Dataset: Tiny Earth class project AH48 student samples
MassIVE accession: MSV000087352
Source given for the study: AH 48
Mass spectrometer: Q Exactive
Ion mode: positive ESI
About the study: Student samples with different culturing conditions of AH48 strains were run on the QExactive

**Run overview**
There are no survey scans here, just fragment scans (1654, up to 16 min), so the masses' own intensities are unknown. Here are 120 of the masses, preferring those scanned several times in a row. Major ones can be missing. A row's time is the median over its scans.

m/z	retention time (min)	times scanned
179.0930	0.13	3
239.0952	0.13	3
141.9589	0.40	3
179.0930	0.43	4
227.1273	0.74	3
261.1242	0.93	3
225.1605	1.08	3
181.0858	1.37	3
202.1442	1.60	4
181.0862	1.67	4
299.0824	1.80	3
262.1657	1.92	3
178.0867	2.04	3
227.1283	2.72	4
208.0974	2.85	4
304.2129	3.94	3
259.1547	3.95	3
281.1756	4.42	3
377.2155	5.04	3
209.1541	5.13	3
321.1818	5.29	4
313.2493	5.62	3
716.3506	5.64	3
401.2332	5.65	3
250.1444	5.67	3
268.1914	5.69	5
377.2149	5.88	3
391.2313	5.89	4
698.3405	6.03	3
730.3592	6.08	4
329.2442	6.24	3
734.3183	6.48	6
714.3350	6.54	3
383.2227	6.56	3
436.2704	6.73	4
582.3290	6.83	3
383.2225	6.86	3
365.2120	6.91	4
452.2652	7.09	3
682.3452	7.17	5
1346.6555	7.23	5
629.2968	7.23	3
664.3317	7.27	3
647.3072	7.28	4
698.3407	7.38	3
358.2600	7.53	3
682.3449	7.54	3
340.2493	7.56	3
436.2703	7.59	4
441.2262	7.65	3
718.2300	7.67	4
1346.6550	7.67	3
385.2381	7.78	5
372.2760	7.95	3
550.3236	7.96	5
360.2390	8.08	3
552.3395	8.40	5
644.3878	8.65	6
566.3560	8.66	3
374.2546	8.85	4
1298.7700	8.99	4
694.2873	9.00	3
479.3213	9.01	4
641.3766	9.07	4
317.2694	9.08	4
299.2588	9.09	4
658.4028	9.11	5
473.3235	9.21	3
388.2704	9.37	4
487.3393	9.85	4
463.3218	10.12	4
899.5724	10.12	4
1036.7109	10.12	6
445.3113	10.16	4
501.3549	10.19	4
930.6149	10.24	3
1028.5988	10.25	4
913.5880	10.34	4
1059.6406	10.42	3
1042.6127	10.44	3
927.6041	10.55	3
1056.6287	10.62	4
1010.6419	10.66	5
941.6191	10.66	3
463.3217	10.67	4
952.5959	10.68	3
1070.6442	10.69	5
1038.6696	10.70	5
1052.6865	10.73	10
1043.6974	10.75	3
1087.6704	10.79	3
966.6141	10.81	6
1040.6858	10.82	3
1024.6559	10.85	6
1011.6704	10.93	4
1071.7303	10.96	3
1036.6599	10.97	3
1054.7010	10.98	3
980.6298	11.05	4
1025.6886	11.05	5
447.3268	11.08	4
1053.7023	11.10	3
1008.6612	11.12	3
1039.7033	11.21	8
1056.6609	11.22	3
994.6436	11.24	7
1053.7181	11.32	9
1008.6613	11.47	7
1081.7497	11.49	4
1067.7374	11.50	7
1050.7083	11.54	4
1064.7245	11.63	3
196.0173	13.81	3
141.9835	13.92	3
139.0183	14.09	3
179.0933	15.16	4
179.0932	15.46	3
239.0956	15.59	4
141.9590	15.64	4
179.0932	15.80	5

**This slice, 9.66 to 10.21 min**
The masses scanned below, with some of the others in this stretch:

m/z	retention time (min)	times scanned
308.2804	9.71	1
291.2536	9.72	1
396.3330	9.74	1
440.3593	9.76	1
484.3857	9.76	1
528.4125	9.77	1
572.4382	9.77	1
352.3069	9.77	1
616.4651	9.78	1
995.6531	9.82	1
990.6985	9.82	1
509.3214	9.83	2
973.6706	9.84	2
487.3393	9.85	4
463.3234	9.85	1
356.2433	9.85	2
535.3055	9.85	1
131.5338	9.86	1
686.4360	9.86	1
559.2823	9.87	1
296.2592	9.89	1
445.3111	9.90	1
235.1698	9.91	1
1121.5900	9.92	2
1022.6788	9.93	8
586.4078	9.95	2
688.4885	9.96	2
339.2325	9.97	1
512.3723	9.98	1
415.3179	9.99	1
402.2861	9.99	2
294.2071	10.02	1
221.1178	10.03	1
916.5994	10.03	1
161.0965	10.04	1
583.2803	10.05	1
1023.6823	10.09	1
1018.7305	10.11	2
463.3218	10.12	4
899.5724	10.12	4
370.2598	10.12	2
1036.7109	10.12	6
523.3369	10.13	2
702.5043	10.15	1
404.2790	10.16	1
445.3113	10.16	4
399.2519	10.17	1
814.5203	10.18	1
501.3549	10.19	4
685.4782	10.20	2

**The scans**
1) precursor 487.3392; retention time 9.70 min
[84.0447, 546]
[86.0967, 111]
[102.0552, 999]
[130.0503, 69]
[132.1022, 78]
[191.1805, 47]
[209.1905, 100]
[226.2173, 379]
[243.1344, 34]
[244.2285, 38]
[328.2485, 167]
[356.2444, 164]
Ion C25H47N2O7+, likely [M+H]+ of C25H46N2O7; structure open. (p = 1.00). Likely class: Carboxylic acids and derivatives.
Peak assignments:
- 84.0447 C4H6NO+
- 86.0967 C5H12N+
- 102.0552 C4H8NO2+
- 130.0503 C5H8NO3+
- 132.1022 C6H14NO2+
- 191.1805 C14H23+
- 209.1905 C14H25O+
- 226.2173 C14H28NO+
- 328.2485 C18H34NO4+
- 356.2444 C19H34NO5+
Candidates for C25H46N2O7 [M+H]+, with the chance of each:
- Gageotetrin A, CCC(C)CCCCCCCC(O)CC(=O)NC(CCC(=O)O)C(=O)NC(CC(C)C)C(=O)O, p=0.13
- CCCCCCCCCCCC(O)CC(=O)NC(CCC(=O)O)C(=O)NC(CC(C)C)C(=O)O (in silico), p=0.06
- CCCCCCCCCCCC(O)CC(=O)NC(CCC(=O)O)C(=O)NC(C(=O)O)C(C)CC (in silico), p=0.03
- none of these, p=0.78

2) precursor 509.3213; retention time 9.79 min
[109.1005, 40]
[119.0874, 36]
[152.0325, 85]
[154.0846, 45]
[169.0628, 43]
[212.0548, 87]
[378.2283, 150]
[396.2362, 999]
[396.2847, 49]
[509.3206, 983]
Appears at about the same time as scan 1, and together they fit one molecule, C25H46N2O7, as [M+H]+ there and [M+Na]+ here. The ion is then C25H46N2NaO7+.
Peak assignments:
- 109.1005 C8H13+
- 152.0325 C5H7NNaO3+
- 154.0846 C6H13NNaO2+
- 396.2362 C19H35NNaO6+
- 509.3206 C25H46N2NaO7+ (precursor)
Candidates for C25H46N2O7 [M+Na]+, with the chance of each:
- Gageotetrin A, CCC(C)CCCCCCCC(O)CC(=O)NC(CCC(=O)O)C(=O)NC(CC(C)C)C(=O)O, p=0.14
- CCCCCCCCCCCC(O)CC(=O)NC(CCC(=O)O)C(=O)NC(C(=O)O)C(C)CC (in silico), p=0.09
- CCCCCCCCCCCC(O)CC(=O)NC(CCC(=O)O)C(=O)NC(CC(C)C)C(=O)O (in silico), p=0.05
- none of these, p=0.72

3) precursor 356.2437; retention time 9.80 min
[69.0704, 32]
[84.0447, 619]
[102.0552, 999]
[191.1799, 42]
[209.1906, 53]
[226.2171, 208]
Ion formula C19H34NO5+; adduct and structure open. (p = 1.00). Likely class: Carboxylic acids and derivatives.
Peak assignments:
- 84.0447 C4H6NO+
- 102.0552 C4H8NO2+
- 191.1799 C14H23+
- 209.1906 C14H25O+
- 226.2171 C14H28NO+

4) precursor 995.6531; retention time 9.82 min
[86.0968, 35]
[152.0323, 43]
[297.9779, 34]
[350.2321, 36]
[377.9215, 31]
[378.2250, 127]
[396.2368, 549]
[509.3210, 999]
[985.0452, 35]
Appears at about the same time as scan 1, and the two masses fit one molecule, C25H46N2O7, as [M+H]+ there and [2M+Na]+ here. So this ion is probably C50H92N4NaO14+.
Peak assignments:
- 152.0323 C5H7NNaO3+

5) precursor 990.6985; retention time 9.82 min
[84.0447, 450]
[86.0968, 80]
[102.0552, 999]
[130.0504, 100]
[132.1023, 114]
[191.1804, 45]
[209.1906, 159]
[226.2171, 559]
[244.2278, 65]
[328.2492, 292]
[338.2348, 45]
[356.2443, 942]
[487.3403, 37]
Elutes with scan 1, and together they fit one molecule, C25H46N2O7, as [M+H]+ there and [2M+NH4]+ here. The ion is then C50H96N5O14+.
Peak assignments:
- 84.0447 C4H6NO+
- 86.0968 C5H12N+
- 102.0552 C4H8NO2+
- 130.0504 C5H8NO3+
- 132.1023 C6H14NO2+
- 191.1804 C14H23+
- 209.1906 C14H25O+
- 226.2171 C14H28NO+
- 244.2278 C14H30NO2+

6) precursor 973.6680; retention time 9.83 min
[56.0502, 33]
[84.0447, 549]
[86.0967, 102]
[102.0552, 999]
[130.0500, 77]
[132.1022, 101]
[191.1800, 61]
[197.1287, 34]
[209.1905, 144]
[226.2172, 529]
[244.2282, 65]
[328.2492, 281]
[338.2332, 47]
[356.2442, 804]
Appears at about the same time as scan 1, and together they fit one molecule, C25H46N2O7, as [M+H]+ there and [2M+H]+ here. Going by this scan only: By mass alone: 132.1022 C6H14NO2+, 130.0500 C5H8NO3+, 102.0552 C4H8NO2+, 86.0967 C5H12N+, 84.0447 C4H6NO+. Commonly read as 84.0447 (glutamate or glutamine fragment), though other structures fit.

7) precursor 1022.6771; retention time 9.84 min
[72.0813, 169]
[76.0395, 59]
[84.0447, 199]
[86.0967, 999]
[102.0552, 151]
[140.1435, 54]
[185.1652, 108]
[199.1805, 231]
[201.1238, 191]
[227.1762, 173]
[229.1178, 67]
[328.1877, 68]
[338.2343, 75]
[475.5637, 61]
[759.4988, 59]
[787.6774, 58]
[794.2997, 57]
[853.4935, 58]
Ion C52H92N7O13+, likely [M+H]+ of C52H91N7O13; structure open. (p = 0.96). Likely class: Peptidomimetics.
Peak assignments:
- 72.0813 C4H10N+
- 76.0395 C2H6NO2+
- 84.0447 C4H6NO+
- 86.0967 C5H12N+
- 102.0552 C4H8NO2+
- 140.1435 C9H18N+
- 185.1652 C10H21N2O+
- 199.1805 C11H23N2O+
- 201.1238 C9H17N2O3+
- 227.1762 C12H23N2O2+
- 853.4935 C41H69N6O13+

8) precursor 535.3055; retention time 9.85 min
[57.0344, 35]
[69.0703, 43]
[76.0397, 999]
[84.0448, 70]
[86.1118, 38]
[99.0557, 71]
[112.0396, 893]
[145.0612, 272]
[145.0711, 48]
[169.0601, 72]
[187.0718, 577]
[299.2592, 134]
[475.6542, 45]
By mass alone: 145.0612 C5H9N2O3+, 112.0396 C5H6NO2+, 99.0557 C4H7N2O+, 84.0448 C4H6NO+, 76.0397 C2H6NO2+.

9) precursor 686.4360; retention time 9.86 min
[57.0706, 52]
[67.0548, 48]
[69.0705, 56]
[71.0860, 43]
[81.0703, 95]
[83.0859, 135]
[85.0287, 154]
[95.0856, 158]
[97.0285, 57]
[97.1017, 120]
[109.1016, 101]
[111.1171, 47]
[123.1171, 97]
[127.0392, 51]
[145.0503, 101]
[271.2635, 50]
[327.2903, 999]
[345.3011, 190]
Ion formula probably C32H64NO14+.
Peak assignments:
- 57.0706 C4H9+
- 67.0548 C5H7+
- 69.0705 C5H9+
- 71.0860 C5H11+
- 81.0703 C6H9+
- 83.0859 C6H11+
- 85.0287 C4H5O2+
- 95.0856 C7H11+
- 97.0285 C5H5O2+
- 97.1017 C7H13+
- 109.1016 C8H13+
- 111.1171 C8H15+
- 123.1171 C9H15+
- 127.0392 C6H7O3+
- 145.0503 C6H9O4+
- 271.2635 C17H35O2+
- 327.2903 C20H39O3+
- 345.3011 C20H41O4+

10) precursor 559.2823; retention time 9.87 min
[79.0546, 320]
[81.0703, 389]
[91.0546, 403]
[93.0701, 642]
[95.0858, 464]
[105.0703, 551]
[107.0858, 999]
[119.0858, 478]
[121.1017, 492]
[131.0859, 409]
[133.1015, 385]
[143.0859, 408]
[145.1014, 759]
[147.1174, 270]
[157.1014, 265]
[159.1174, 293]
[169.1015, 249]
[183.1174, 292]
Candidate ion formulas, none certain: C31H44O7P+ 0.35; C33H39N2O6+ 0.26. By mass alone: 169.1015 C13H13+, 159.1174 C12H15+, 157.1014 C12H13+, 147.1174 C11H15+, 145.1014 C11H13+, 143.0859 C11H11+, 133.1015 C10H13+, 131.0859 C10H11+, 121.1017 C9H13+, 119.0858 C9H11+, 107.0858 C8H11+, 105.0703 C8H9+, 95.0858 C7H11+, 93.0701 C7H9+, 91.0546 C7H7+, 81.0703 C6H9+, 79.0546 C6H7+. Commonly read as 91.0546 (benzyl or tropylium), though other structures fit.

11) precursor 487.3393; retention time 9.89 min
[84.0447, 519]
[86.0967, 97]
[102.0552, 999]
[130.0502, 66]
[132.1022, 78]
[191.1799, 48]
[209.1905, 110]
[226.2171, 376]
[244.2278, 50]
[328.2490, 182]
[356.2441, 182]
Ion C25H47N2O7+, likely [M+H]+ of C25H46N2O7; structure open. (p = 1.00).
Peak assignments:
- 84.0447 C4H6NO+
- 86.0967 C5H12N+
- 102.0552 C4H8NO2+
- 130.0502 C5H8NO3+
- 132.1022 C6H14NO2+
- 191.1799 C14H23+
- 209.1905 C14H25O+
- 226.2171 C14H28NO+
- 244.2278 C14H30NO2+
- 328.2490 C18H34NO4+
- 356.2441 C19H34NO5+
Candidates for C25H46N2O7 [M+H]+, with the chance of each:
- Gageotetrin A, CCC(C)CCCCCCCC(O)CC(=O)NC(CCC(=O)O)C(=O)NC(CC(C)C)C(=O)O, p=0.13
- CCCCCCCCCCCC(O)CC(=O)NC(CCC(=O)O)C(=O)NC(CC(C)C)C(=O)O (in silico), p=0.06
- CCCCCCCCCCCC(O)CC(=O)NC(CCC(=O)O)C(=O)NC(C(=O)O)C(C)CC (in silico), p=0.03
- none of these, p=0.78

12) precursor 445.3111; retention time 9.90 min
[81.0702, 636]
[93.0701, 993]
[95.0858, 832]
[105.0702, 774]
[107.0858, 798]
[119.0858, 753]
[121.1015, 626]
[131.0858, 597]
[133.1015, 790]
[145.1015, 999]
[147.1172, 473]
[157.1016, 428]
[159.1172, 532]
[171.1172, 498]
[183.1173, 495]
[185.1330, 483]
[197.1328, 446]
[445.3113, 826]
Ion formula probably C31H41O2+. (p = 0.55).
Peak assignments:
- 81.0702 C6H9+
- 93.0701 C7H9+
- 95.0858 C7H11+
- 105.0702 C8H9+
- 107.0858 C8H11+
- 119.0858 C9H11+
- 121.1015 C9H13+
- 131.0858 C10H11+
- 133.1015 C10H13+
- 145.1015 C11H13+
- 147.1172 C11H15+
- 157.1016 C12H13+
- 159.1172 C12H15+
- 171.1172 C13H15+
- 183.1173 C14H15+
- 185.1330 C14H17+
- 197.1328 C15H17+
- 445.3113 C31H41O2+ (precursor)

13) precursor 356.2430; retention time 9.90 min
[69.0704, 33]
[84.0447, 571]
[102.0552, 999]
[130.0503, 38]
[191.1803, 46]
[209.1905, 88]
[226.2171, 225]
Ion formula C19H34NO5+; adduct and structure open. (p = 1.00). Likely class: Carboxylic acids and derivatives.
Peak assignments:
- 84.0447 C4H6NO+
- 102.0552 C4H8NO2+
- 191.1803 C14H23+
- 209.1905 C14H25O+
- 226.2171 C14H28NO+

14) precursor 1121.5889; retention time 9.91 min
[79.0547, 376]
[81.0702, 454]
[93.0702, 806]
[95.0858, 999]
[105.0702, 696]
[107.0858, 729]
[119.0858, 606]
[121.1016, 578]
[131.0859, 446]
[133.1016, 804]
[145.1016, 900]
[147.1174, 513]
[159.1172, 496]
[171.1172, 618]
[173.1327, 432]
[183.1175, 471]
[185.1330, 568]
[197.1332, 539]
By mass alone: 173.1327 C13H17+, 171.1172 C13H15+, 159.1172 C12H15+, 147.1174 C11H15+, 145.1016 C11H13+, 133.1016 C10H13+, 131.0859 C10H11+, 121.1016 C9H13+, 119.0858 C9H11+, 107.0858 C8H11+, 105.0702 C8H9+, 95.0858 C7H11+, 93.0702 C7H9+, 81.0702 C6H9+, 79.0547 C6H7+.

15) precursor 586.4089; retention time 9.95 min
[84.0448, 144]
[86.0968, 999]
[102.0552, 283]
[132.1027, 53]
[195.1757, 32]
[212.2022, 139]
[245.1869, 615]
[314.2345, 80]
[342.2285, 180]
Ion C30H56N3O8+, likely [M+H]+ of C30H55N3O8; structure open. (p = 0.99).
Peak assignments:
- 84.0448 C4H6NO+
- 86.0968 C5H12N+
- 102.0552 C4H8NO2+
- 132.1027 C6H14NO2+
- 212.2022 C13H26NO+
- 245.1869 C12H25N2O3+
- 314.2345 C17H32NO4+
- 342.2285 C18H32NO5+

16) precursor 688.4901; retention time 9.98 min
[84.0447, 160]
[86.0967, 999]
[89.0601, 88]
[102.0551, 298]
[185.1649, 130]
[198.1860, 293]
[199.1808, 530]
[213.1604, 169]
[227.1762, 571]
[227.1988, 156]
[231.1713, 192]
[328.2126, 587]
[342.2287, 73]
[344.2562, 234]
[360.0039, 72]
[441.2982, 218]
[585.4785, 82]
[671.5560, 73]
By mass alone: 102.0551 C4H8NO2+, 89.0601 C4H9O2+, 86.0967 C5H12N+, 84.0447 C4H6NO+. Commonly read as 86.0967 (leucine or isoleucine immonium), 84.0447 (glutamate or glutamine fragment), though other structures fit.

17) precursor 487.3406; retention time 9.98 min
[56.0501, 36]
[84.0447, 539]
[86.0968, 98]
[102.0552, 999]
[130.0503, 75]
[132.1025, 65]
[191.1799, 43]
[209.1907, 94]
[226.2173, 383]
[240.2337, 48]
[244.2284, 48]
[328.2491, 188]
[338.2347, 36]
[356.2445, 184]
Ion C25H47N2O7+, likely [M+H]+ of C25H46N2O7; structure open. (p = 1.00).
Peak assignments:
- 84.0447 C4H6NO+
- 86.0968 C5H12N+
- 102.0552 C4H8NO2+
- 130.0503 C5H8NO3+
- 132.1025 C6H14NO2+
- 191.1799 C14H23+
- 209.1907 C14H25O+
- 226.2173 C14H28NO+
- 240.2337 C15H30NO+
- 244.2284 C14H30NO2+
- 328.2491 C18H34NO4+
- 356.2445 C19H34NO5+
Candidates for C25H46N2O7 [M+H]+, with the chance of each:
- Gageotetrin A, CCC(C)CCCCCCCC(O)CC(=O)NC(CCC(=O)O)C(=O)NC(CC(C)C)C(=O)O, p=0.13
- CCCCCCCCCCCC(O)CC(=O)NC(CCC(=O)O)C(=O)NC(CC(C)C)C(=O)O (in silico), p=0.06
- CCCCCCCCCCCC(O)CC(=O)NC(CCC(=O)O)C(=O)NC(C(=O)O)C(C)CC (in silico), p=0.03
- none of these, p=0.78

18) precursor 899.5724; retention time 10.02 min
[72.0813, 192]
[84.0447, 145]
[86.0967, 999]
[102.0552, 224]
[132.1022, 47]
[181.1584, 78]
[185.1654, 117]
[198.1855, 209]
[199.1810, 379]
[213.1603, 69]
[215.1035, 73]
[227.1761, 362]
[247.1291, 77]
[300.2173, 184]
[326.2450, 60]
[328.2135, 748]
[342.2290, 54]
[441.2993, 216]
By mass alone: 102.0552 C4H8NO2+, 86.0967 C5H12N+, 84.0447 C4H6NO+, 72.0813 C4H10N+. Commonly read as 86.0967 (leucine or isoleucine immonium), though other structures fit.

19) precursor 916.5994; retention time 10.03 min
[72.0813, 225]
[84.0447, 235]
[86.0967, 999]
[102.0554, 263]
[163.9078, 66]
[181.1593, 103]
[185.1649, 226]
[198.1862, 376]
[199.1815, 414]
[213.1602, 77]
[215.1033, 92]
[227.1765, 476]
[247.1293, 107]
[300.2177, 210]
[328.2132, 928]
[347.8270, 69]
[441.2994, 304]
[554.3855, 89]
By mass alone: 102.0554 C4H8NO2+, 86.0967 C5H12N+, 84.0447 C4H6NO+, 72.0813 C4H10N+. Commonly read as 86.0967 (leucine or isoleucine immonium), 84.0447 (glutamate or glutamine fragment), though other structures fit.

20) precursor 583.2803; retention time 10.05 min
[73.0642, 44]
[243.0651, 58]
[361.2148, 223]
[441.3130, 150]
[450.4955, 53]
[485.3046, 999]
Ion formula probably C31H45NaO7P+. (p = 0.77). Likely class: Macrolides and analogues.
Peak assignments:
- 73.0642 C4H9O+
- 243.0651 C14H11O4+
- 441.3130 C30H42NaO+
- 485.3046 C31H42NaO3+ loss of H3PO4

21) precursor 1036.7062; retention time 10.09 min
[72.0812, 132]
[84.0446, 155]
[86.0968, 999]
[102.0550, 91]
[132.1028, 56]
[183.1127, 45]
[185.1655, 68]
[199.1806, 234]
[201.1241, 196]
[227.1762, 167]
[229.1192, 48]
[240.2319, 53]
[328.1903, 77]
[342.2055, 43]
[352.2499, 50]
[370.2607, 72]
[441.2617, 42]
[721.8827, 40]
By mass alone: 132.1028 C6H14NO2+, 102.0550 C4H8NO2+, 86.0968 C5H12N+, 84.0446 C4H6NO+, 72.0812 C4H10N+. Commonly read as 86.0968 (leucine or isoleucine immonium), 84.0446 (glutamate or glutamine fragment), though other structures fit.

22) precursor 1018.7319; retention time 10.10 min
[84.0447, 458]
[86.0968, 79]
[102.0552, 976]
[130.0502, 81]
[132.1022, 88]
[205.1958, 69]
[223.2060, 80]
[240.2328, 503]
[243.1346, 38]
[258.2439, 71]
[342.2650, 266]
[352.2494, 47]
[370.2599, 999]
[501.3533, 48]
Ion C52H100N5O14+, likely [2M+NH4]+ of C26H48N2O7; structure open. Another ion of the same compound would help confirm this. (p = 0.83).
Peak assignments:
- 84.0447 C4H6NO+
- 86.0968 C5H12N+
- 102.0552 C4H8NO2+
- 130.0502 C5H8NO3+
- 132.1022 C6H14NO2+
- 205.1958 C15H25+
- 223.2060 C15H27O+
- 240.2328 C15H30NO+
- 258.2439 C15H32NO2+

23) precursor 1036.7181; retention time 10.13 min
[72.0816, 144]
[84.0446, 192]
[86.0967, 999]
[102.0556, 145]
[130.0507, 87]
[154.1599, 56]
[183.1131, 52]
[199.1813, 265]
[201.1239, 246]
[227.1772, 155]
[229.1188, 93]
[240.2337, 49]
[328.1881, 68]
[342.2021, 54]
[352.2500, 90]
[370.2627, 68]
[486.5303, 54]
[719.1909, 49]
By mass alone: 154.1599 C10H20N+, 130.0507 C5H8NO3+, 102.0556 C4H8NO2+, 86.0967 C5H12N+, 84.0446 C4H6NO+, 72.0816 C4H10N+. Commonly read as 86.0967 (leucine or isoleucine immonium), 84.0446 (glutamate or glutamine fragment), though other structures fit.

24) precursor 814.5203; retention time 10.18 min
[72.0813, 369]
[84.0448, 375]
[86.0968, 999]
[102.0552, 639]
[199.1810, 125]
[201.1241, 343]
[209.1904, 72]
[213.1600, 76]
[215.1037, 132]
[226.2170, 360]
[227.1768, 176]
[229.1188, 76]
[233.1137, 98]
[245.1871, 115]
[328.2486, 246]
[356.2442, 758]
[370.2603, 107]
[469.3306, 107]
Likely Tri(butoxyethyl)phosphate, CCCCOCCOP(=O)(OCCOCCCC)OCCOCCCC (C18H39O7P, [2M+NH4]+). Another ion of the same compound would help confirm this. (p = 0.77).
Peak assignments:
- 72.0813 C4H10N+
- 84.0448 C4H6NO+
- 86.0968 C5H12N+
- 102.0552 C4H8NO2+
- 209.1904 C14H25O+
- 226.2170 C14H28NO+
- 328.2486 C18H34NO4+
- 356.2442 C19H34NO5+
- 370.2603 C20H36NO5+
- 469.3306 C23H50O7P+

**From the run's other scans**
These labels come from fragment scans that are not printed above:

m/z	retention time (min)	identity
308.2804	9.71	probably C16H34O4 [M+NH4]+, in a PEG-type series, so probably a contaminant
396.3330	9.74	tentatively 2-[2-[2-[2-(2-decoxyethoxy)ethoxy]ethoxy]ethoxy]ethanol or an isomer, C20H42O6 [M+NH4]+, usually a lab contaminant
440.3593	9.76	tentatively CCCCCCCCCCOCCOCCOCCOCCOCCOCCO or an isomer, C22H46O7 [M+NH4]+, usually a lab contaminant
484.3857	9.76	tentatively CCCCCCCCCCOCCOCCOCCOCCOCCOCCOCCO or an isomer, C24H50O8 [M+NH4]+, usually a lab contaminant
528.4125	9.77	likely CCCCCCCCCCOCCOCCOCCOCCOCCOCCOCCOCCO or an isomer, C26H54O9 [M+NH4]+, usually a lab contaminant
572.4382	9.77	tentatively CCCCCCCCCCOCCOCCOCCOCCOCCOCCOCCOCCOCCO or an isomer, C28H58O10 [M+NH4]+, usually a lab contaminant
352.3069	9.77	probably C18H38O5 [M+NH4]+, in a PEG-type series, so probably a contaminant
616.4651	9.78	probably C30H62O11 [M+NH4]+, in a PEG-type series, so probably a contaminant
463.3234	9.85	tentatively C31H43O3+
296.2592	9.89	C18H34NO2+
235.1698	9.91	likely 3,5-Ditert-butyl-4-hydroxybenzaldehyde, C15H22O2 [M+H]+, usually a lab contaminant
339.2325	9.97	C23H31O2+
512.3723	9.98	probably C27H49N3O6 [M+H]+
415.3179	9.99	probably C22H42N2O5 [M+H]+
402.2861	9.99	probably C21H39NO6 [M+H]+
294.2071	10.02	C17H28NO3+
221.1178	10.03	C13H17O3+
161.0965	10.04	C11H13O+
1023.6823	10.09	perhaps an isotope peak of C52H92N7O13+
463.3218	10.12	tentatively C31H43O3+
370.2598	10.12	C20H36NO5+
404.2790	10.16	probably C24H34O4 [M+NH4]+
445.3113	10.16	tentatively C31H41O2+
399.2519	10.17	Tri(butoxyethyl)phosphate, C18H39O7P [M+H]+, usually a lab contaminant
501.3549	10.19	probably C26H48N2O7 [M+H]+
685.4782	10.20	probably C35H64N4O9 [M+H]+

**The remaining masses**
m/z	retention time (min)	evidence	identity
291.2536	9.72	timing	probably [M+H]+ of the molecule that gives 308.2804 (C16H34O4), in a PEG-type series, so probably a contaminant
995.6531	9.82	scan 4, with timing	probably [2M+Na]+ of the molecule that gives 487.3393 (C25H46N2O7)
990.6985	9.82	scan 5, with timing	probably [2M+NH4]+ of the molecule that gives 487.3393 (C25H46N2O7)
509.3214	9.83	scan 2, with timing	probably [M+Na]+ of the molecule that gives 487.3393 (C25H46N2O7)
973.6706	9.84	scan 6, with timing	probably [2M+H]+ of the molecule that gives 487.3393 (C25H46N2O7)
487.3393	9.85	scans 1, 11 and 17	probably C25H46N2O7 [M+H]+
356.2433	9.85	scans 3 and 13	C19H34NO5+
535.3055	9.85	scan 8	no label
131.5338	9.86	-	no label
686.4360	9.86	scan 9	tentatively C32H64NO14+
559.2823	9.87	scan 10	no label
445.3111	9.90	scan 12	tentatively C31H41O2+
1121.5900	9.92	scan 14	no label
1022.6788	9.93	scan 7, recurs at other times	probably C52H91N7O13 [M+H]+ (perhaps background, or a peak's tail)
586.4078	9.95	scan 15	probably C30H55N3O8 [M+H]+
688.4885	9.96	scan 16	no label
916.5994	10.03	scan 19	no label
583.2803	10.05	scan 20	tentatively C31H45NaO7P+
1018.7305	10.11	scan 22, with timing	probably [2M+NH4]+ of the molecule that gives 501.3549 (C26H48N2O7)
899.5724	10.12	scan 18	no label
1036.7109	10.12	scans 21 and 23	no label
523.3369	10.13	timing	probably [M+Na]+ of the molecule that gives 501.3549 (C26H48N2O7)
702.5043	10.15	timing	probably [M+NH4]+ of the molecule that gives 685.4782 (C35H64N4O9)
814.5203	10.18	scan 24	likely Tri(butoxyethyl)phosphate, C18H39O7P [2M+NH4]+, usually a lab contaminant

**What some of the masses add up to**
- At 9.71 min, 2 masses probably come from one molecule, C16H34O4, in a PEG-type series, so probably a contaminant: 308.2804 [M+NH4]+ and 291.2536 [M+H]+.
- At 9.85 min, 5 masses probably come from one molecule, C25H46N2O7: 487.3393 [M+H]+, 509.3214 [M+Na]+, 973.6706 [2M+H]+, 995.6531 [2M+Na]+ and 990.6985 [2M+NH4]+.
- At 10.19 min, 3 masses probably come from one molecule, C26H48N2O7: 501.3549 [M+H]+, 523.3369 [M+Na]+ and 1018.7305 [2M+NH4]+.
- At 10.20 min, 2 masses probably come from one molecule, C35H64N4O9: 685.4782 [M+H]+ and 702.5043 [M+NH4]+.